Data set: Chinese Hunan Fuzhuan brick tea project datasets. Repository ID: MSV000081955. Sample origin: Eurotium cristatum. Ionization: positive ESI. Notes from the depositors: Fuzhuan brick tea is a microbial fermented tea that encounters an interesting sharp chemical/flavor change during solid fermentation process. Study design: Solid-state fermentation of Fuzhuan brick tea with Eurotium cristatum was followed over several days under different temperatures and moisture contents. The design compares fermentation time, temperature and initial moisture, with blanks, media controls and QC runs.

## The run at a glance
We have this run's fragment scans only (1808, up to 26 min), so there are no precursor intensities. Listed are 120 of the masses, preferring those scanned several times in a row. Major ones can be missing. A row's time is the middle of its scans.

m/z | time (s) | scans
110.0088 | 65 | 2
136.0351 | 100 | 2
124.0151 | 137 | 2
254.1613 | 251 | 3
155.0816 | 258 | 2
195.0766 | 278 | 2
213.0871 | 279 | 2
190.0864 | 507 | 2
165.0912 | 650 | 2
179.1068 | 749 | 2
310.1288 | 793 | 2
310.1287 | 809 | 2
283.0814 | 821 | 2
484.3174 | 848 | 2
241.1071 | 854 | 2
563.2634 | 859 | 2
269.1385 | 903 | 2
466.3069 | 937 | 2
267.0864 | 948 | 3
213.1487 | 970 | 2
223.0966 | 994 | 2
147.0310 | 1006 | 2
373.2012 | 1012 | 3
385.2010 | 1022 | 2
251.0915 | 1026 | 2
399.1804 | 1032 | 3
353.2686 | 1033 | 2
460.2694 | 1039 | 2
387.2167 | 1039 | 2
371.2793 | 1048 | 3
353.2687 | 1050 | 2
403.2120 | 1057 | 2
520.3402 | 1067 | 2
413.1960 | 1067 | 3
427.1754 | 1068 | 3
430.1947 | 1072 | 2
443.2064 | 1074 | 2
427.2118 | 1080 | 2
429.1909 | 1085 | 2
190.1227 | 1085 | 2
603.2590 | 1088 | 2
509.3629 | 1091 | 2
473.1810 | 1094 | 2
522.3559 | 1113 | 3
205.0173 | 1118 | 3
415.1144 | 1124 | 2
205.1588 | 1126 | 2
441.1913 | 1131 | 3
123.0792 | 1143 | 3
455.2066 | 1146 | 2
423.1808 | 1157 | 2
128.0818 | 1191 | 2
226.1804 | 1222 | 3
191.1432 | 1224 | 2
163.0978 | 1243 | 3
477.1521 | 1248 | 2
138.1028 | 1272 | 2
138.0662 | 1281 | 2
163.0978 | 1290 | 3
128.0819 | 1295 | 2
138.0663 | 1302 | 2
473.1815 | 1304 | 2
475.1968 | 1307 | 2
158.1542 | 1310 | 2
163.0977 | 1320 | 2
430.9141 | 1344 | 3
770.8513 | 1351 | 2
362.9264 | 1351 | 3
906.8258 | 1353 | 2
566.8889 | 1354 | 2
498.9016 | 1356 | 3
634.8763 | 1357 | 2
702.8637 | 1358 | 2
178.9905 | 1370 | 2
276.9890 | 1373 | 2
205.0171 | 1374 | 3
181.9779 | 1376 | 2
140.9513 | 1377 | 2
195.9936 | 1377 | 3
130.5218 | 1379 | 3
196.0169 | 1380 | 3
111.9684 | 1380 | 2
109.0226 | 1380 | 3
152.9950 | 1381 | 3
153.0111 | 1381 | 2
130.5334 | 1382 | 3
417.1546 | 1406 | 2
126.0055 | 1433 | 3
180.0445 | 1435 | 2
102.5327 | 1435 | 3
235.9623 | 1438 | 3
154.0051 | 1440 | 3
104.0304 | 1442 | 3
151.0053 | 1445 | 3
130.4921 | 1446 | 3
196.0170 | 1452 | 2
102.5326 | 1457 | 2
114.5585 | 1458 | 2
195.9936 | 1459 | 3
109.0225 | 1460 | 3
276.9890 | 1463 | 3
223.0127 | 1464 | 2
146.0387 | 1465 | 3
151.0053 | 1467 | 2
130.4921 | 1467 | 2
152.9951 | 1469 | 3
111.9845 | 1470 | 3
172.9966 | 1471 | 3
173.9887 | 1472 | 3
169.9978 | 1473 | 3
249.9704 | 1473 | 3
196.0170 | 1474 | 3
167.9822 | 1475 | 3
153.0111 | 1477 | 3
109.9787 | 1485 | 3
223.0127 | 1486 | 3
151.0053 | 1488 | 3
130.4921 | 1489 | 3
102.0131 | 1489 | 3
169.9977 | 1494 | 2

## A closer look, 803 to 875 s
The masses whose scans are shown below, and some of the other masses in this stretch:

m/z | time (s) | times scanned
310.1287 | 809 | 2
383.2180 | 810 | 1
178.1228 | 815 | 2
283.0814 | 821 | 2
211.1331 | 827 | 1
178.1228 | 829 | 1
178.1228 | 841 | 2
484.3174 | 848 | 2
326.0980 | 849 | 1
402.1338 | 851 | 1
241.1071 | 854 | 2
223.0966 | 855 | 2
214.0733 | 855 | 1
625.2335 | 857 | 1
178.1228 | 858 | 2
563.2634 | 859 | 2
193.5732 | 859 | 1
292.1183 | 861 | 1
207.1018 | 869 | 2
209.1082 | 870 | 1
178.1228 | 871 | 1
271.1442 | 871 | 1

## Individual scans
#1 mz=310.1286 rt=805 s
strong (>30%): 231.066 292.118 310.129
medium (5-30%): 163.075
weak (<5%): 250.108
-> C15H20NO6+; most likely C15H19NO6 as [M+H]+. No structure assigned.
Annotated peaks: m/z 310.129 C15H20NO6+ precursor; m/z 292.118 C15H18NO5+; m/z 250.108 C13H16NO4+; m/z 231.066 C13H11O4+; m/z 163.075 C10H11O2+

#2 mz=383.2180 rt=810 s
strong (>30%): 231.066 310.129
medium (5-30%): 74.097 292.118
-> Ion formula probably C19H31N2O6+.
Annotated peaks: m/z 310.129 C15H20NO6+; m/z 74.097 C4H12N+
Ranked candidates for C19H27NO6 [M+NH4]+: CC(C)(C)OC(=O)CCOCCOCCNC(=O)c1ccc(C=O)cc1 (20%); none of these (80%)

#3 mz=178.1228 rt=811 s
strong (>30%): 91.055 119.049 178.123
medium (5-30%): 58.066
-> The ion is C11H16NO+.
Annotated peaks: m/z 178.123 C11H16NO+ precursor; m/z 119.049 C8H7O+; m/z 91.055 C7H7+; m/z 58.066 C3H8N+
Ranked candidates for C11H16NO [M]+: (3-formylphenyl)methyl-trimethylazanium, C[N+](C)(C)Cc1cccc(C=O)c1 (27%); (2-formylphenyl)methyl-trimethylazanium, C[N+](C)(C)Cc1ccccc1C=O (27%); trimethyl(phenacyl)azanium, C[N+](C)(C)CC(=O)c1ccccc1 (16%); (4-formylphenyl)methyl-trimethylazanium, C[N+](C)(C)Cc1ccc(C=O)cc1 (4%); none of these (26%)

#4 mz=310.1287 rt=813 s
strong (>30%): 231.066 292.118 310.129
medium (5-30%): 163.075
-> The ion is C15H20NO6+.
Annotated peaks: m/z 310.129 C15H20NO6+ precursor; m/z 292.118 C15H18NO5+; m/z 231.066 C13H11O4+; m/z 163.075 C10H11O2+

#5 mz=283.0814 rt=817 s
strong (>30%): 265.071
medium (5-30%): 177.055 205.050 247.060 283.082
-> C13H15O7+; most likely C13H14O7 as [M+H]+. No structure assigned.
Annotated peaks: m/z 283.082 C13H15O7+ precursor; m/z 265.071 C13H13O6+; m/z 247.060 C13H11O5+; m/z 205.050 C11H9O4+; m/z 177.055 C10H9O3+

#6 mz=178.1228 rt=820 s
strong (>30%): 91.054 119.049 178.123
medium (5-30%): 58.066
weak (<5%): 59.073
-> The ion is C11H16NO+.
Annotated peaks: m/z 178.123 C11H16NO+ precursor; m/z 119.049 C8H7O+; m/z 91.054 C7H7+; m/z 58.066 C3H8N+
Ranked candidates for C11H16NO [M]+: (3-formylphenyl)methyl-trimethylazanium, C[N+](C)(C)Cc1cccc(C=O)c1 (27%); (2-formylphenyl)methyl-trimethylazanium, C[N+](C)(C)Cc1ccccc1C=O (27%); trimethyl(phenacyl)azanium, C[N+](C)(C)CC(=O)c1ccccc1 (16%); (4-formylphenyl)methyl-trimethylazanium, C[N+](C)(C)Cc1ccc(C=O)cc1 (4%); none of these (26%)

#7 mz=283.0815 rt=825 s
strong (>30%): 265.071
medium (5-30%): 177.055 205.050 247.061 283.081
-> C13H15O7+; most likely C13H14O7 as [M+H]+. No structure assigned.
Annotated peaks: m/z 283.081 C13H15O7+ precursor; m/z 265.071 C13H13O6+; m/z 247.061 C13H11O5+; m/z 205.050 C11H9O4+; m/z 177.055 C10H9O3+

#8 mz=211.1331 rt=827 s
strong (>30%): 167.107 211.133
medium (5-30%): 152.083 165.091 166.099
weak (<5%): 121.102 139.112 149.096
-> The ion is C12H19O3+.
Annotated peaks: m/z 211.133 C12H19O3+ precursor; m/z 167.107 C10H15O2+; m/z 166.099 C10H14O2+•; m/z 165.091 C10H13O2+; m/z 152.083 C9H12O2+•; m/z 149.096 C10H13O+; m/z 139.112 C9H15O+; m/z 121.102 C9H13+

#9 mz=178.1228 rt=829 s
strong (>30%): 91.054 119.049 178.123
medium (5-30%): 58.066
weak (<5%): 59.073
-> The ion is C11H16NO+.
Annotated peaks: m/z 178.123 C11H16NO+ precursor; m/z 119.049 C8H7O+; m/z 91.054 C7H7+; m/z 58.066 C3H8N+
Ranked candidates for C11H16NO [M]+: (3-formylphenyl)methyl-trimethylazanium, C[N+](C)(C)Cc1cccc(C=O)c1 (27%); (2-formylphenyl)methyl-trimethylazanium, C[N+](C)(C)Cc1ccccc1C=O (27%); trimethyl(phenacyl)azanium, C[N+](C)(C)CC(=O)c1ccccc1 (16%); (4-formylphenyl)methyl-trimethylazanium, C[N+](C)(C)Cc1ccc(C=O)cc1 (4%); none of these (26%)

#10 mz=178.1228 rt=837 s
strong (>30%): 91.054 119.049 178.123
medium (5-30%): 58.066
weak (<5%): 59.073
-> The ion is C11H16NO+.
Annotated peaks: m/z 178.123 C11H16NO+ precursor; m/z 119.049 C8H7O+; m/z 91.054 C7H7+; m/z 58.066 C3H8N+
Ranked candidates for C11H16NO [M]+: (3-formylphenyl)methyl-trimethylazanium, C[N+](C)(C)Cc1cccc(C=O)c1 (27%); (2-formylphenyl)methyl-trimethylazanium, C[N+](C)(C)Cc1ccccc1C=O (27%); trimethyl(phenacyl)azanium, C[N+](C)(C)CC(=O)c1ccccc1 (16%); (4-formylphenyl)methyl-trimethylazanium, C[N+](C)(C)Cc1ccc(C=O)cc1 (4%); none of these (26%)

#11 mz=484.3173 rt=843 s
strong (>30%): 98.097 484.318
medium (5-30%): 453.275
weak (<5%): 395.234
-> Ion formula probably C28H42N3O4+.
Annotated peaks: m/z 484.318 C28H42N3O4+ precursor; m/z 453.275 C27H37N2O4+; m/z 395.234 C24H31N2O3+; m/z 98.097 C6H12N+

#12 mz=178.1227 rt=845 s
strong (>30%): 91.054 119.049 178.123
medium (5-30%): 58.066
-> The ion is C11H16NO+.
Annotated peaks: m/z 178.123 C11H16NO+ precursor; m/z 119.049 C8H7O+; m/z 91.054 C7H7+; m/z 58.066 C3H8N+
Ranked candidates for C11H16NO [M]+: (3-formylphenyl)methyl-trimethylazanium, C[N+](C)(C)Cc1cccc(C=O)c1 (27%); (2-formylphenyl)methyl-trimethylazanium, C[N+](C)(C)Cc1ccccc1C=O (27%); trimethyl(phenacyl)azanium, C[N+](C)(C)CC(=O)c1ccccc1 (16%); (4-formylphenyl)methyl-trimethylazanium, C[N+](C)(C)Cc1ccc(C=O)cc1 (4%); none of these (26%)

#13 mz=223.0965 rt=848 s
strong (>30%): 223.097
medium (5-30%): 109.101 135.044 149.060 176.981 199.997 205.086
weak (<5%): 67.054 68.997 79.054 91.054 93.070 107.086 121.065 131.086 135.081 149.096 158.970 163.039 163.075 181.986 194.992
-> C12H15O4+; most likely C12H14O4 as [M+H]+. No structure assigned.
Annotated peaks: m/z 223.097 C12H15O4+ precursor; m/z 205.086 C12H13O3+; m/z 163.075 C10H11O2+; m/z 163.039 C9H7O3+; m/z 149.096 C10H13O+; m/z 149.060 C9H9O2+; m/z 135.081 C9H11O+; m/z 135.044 C8H7O2+; m/z 131.086 C10H11+; m/z 121.065 C8H9O+; m/z 109.101 C8H13+; m/z 107.086 C8H11+; m/z 93.070 C7H9+; m/z 91.054 C7H7+; m/z 79.054 C6H7+; m/z 68.997 C3HO2+; m/z 67.054 C5H7+

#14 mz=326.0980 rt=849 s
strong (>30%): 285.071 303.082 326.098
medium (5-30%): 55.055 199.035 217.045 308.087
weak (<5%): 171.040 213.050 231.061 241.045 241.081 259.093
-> Losses from the precursor: H2O to 308.087. Small ions: 55.055 C4H7+.

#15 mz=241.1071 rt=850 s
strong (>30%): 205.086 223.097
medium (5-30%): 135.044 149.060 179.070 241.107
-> C12H17O5+; most likely C12H16O5 as [M+H]+. No structure assigned.
Annotated peaks: m/z 241.107 C12H17O5+ precursor; m/z 223.097 C12H15O4+; m/z 205.086 C12H13O3+; m/z 179.070 C10H11O3+; m/z 149.060 C9H9O2+; m/z 135.044 C8H7O2+
Ranked candidates for C12H16O5 [M+H]+: CMPF, CCCc1oc(CCC(=O)O)c(C(=O)O)c1C (10%); phenol A acid, Cc1c(C(C)C(C)O)cc(O)c(C(=O)O)c1O (9%); 2,5-dipropylfuran-3,4-dicarboxylic acid, CCCc1oc(CCC)c(C(=O)O)c1C(=O)O (6%); none of these (75%)

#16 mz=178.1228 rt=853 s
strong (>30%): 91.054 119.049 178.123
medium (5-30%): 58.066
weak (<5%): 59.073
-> The ion is C11H16NO+.
Annotated peaks: m/z 178.123 C11H16NO+ precursor; m/z 119.049 C8H7O+; m/z 91.054 C7H7+; m/z 58.066 C3H8N+
Ranked candidates for C11H16NO [M]+: (3-formylphenyl)methyl-trimethylazanium, C[N+](C)(C)Cc1cccc(C=O)c1 (27%); (2-formylphenyl)methyl-trimethylazanium, C[N+](C)(C)Cc1ccccc1C=O (27%); trimethyl(phenacyl)azanium, C[N+](C)(C)CC(=O)c1ccccc1 (16%); (4-formylphenyl)methyl-trimethylazanium, C[N+](C)(C)Cc1ccc(C=O)cc1 (4%); none of these (26%)

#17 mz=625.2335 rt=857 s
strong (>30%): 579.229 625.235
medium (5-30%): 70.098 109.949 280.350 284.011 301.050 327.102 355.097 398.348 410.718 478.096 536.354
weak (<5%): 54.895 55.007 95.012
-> Losses from the precursor: CH2O2 to 579.229. Formula candidates: C39H33N2O6+ 0.51. The first would be C39H32N2O6 as [M+H]+. Assuming C39H33N2O6+: peaks explained: 579.229 C38H31N2O4+, 355.097 C23H15O4+, 327.102 C22H15O3+, 95.012 C5H3O2+.

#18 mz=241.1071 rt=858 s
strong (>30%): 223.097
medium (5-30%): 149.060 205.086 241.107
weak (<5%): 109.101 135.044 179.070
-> C12H17O5+; most likely C12H16O5 as [M+H]+. No structure assigned.
Annotated peaks: m/z 241.107 C12H17O5+ precursor; m/z 223.097 C12H15O4+; m/z 205.086 C12H13O3+; m/z 179.070 C10H11O3+; m/z 149.060 C9H9O2+; m/z 135.044 C8H7O2+; m/z 109.101 C8H13+
Ranked candidates for C12H16O5 [M+H]+: CMPF, CCCc1oc(CCC(=O)O)c(C(=O)O)c1C (10%); phenol A acid, Cc1c(C(C)C(C)O)cc(O)c(C(=O)O)c1O (9%); 2,5-dipropylfuran-3,4-dicarboxylic acid, CCCc1oc(CCC)c(C(=O)O)c1C(=O)O (6%); none of these (75%)

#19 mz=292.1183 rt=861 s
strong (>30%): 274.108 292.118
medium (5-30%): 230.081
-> C15H18NO5+; most likely C15H17NO5 as [M+H]+. No structure assigned.
Annotated peaks: m/z 292.118 C15H18NO5+ precursor; m/z 274.108 C15H16NO4+; m/z 230.081 C13H12NO3+

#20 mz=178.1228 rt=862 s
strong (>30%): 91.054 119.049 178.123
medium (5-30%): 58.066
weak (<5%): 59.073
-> The ion is C11H16NO+.
Annotated peaks: m/z 178.123 C11H16NO+ precursor; m/z 119.049 C8H7O+; m/z 91.054 C7H7+; m/z 58.066 C3H8N+
Ranked candidates for C11H16NO [M]+: (3-formylphenyl)methyl-trimethylazanium, C[N+](C)(C)Cc1cccc(C=O)c1 (27%); (2-formylphenyl)methyl-trimethylazanium, C[N+](C)(C)Cc1ccccc1C=O (27%); trimethyl(phenacyl)azanium, C[N+](C)(C)CC(=O)c1ccccc1 (16%); (4-formylphenyl)methyl-trimethylazanium, C[N+](C)(C)Cc1ccc(C=O)cc1 (4%); none of these (26%)

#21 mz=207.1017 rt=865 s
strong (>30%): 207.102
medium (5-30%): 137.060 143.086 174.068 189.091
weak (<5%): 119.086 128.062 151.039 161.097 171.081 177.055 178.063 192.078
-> C12H15O3+; most likely C12H14O3 as [M+H]+. No structure assigned.
Annotated peaks: m/z 207.102 C12H15O3+ precursor; m/z 189.091 C12H13O2+; m/z 177.055 C10H9O3+; m/z 174.068 C11H10O2+•; m/z 171.081 C12H11O+; m/z 161.097 C11H13O+; m/z 151.039 C8H7O3+; m/z 143.086 C11H11+; m/z 137.060 C8H9O2+; m/z 128.062 C10H8+•; m/z 119.086 C9H11+
Ranked candidates for C12H14O3 [M+H]+: 7,8-dihydroxy-4,5-dimethyl-3,4-dihydro-2H-naphthalen-1-one, Cc1cc(O)c(O)c2c1C(C)CCC2=O (24%); none of these (76%)

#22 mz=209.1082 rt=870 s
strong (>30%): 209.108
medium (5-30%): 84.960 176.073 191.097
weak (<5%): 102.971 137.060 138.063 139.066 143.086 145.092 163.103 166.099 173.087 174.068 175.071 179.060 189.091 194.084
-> Ion formula probably C12H15O3+. What was isolated is the M+2 isotope of that ion.

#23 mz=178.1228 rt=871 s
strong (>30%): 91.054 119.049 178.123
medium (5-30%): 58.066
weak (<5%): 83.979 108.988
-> The ion is C11H16NO+.
Annotated peaks: m/z 178.123 C11H16NO+ precursor; m/z 119.049 C8H7O+; m/z 91.054 C7H7+; m/z 58.066 C3H8N+
Ranked candidates for C11H16NO [M]+: (3-formylphenyl)methyl-trimethylazanium, C[N+](C)(C)Cc1cccc(C=O)c1 (27%); (2-formylphenyl)methyl-trimethylazanium, C[N+](C)(C)Cc1ccccc1C=O (27%); trimethyl(phenacyl)azanium, C[N+](C)(C)CC(=O)c1ccccc1 (16%); (4-formylphenyl)methyl-trimethylazanium, C[N+](C)(C)Cc1ccc(C=O)cc1 (4%); none of these (26%)

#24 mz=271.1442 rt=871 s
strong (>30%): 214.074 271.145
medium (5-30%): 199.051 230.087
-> Likely Quinolactacin A, CCC(C)C1N=C(O)c2c1n(C)c1ccccc1c2=O (C16H18N2O2, [M+H]+).
Annotated peaks: m/z 271.145 C16H19N2O2+ precursor; m/z 214.074 C12H10N2O2+•; m/z 199.051 C11H7N2O2+
Ranked candidates for C16H18N2O2 [M+H]+: Quinolactacin A, CCC(C)C1N=C(O)c2c1n(C)c1ccccc1c2=O (86%); Quinolactacin E, CC(C)CC1NC(=O)c2c1n(C)c1ccccc1c2=O (3%); none of these (11%)

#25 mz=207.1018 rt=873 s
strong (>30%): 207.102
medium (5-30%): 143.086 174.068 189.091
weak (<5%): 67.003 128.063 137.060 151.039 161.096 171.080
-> The ion is C12H15O3+.
Annotated peaks: m/z 207.102 C12H15O3+ precursor; m/z 189.091 C12H13O2+; m/z 174.068 C11H10O2+•; m/z 171.080 C12H11O+; m/z 161.096 C11H13O+; m/z 151.039 C8H7O3+; m/z 143.086 C11H11+; m/z 137.060 C8H9O2+

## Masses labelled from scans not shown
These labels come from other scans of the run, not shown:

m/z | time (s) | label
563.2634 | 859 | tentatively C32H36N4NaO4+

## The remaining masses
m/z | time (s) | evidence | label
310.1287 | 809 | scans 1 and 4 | probably C15H19NO6 [M+H]+
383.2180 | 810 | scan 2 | tentatively C19H31N2O6+
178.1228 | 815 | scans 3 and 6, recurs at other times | C11H16NO+ (perhaps background, or a peak's tail)
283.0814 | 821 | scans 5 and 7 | probably C13H14O7 [M+H]+
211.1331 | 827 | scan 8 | C12H19O3+
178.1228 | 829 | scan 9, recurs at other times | C11H16NO+ (perhaps background, or a peak's tail)
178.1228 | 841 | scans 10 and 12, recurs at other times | C11H16NO+ (perhaps background, or a peak's tail)
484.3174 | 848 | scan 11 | tentatively C28H42N3O4+
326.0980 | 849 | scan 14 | unknown
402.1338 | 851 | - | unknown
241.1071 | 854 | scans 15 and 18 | probably C12H16O5 [M+H]+
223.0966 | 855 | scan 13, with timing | probably [M+H-H2O]+ of the molecule that gives 241.1071 (C12H16O5)
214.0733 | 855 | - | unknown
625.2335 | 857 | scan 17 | unknown
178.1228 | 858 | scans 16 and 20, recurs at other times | C11H16NO+ (perhaps background, or a peak's tail)
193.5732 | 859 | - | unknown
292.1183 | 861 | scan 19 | probably C15H17NO5 [M+H]+
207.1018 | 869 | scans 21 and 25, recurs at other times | probably C12H14O3 [M+H]+ (perhaps background, or a peak's tail)
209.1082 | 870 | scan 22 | perhaps an isotope peak of C12H15O3+
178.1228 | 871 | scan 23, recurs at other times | C11H16NO+ (perhaps background, or a peak's tail)
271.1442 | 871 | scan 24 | likely Quinolactacin A, C16H18N2O2 [M+H]+

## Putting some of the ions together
- At 854 s, 2 masses probably come from one molecule, C12H16O5: 241.1071 [M+H]+ and 223.0966 [M+H-H2O]+.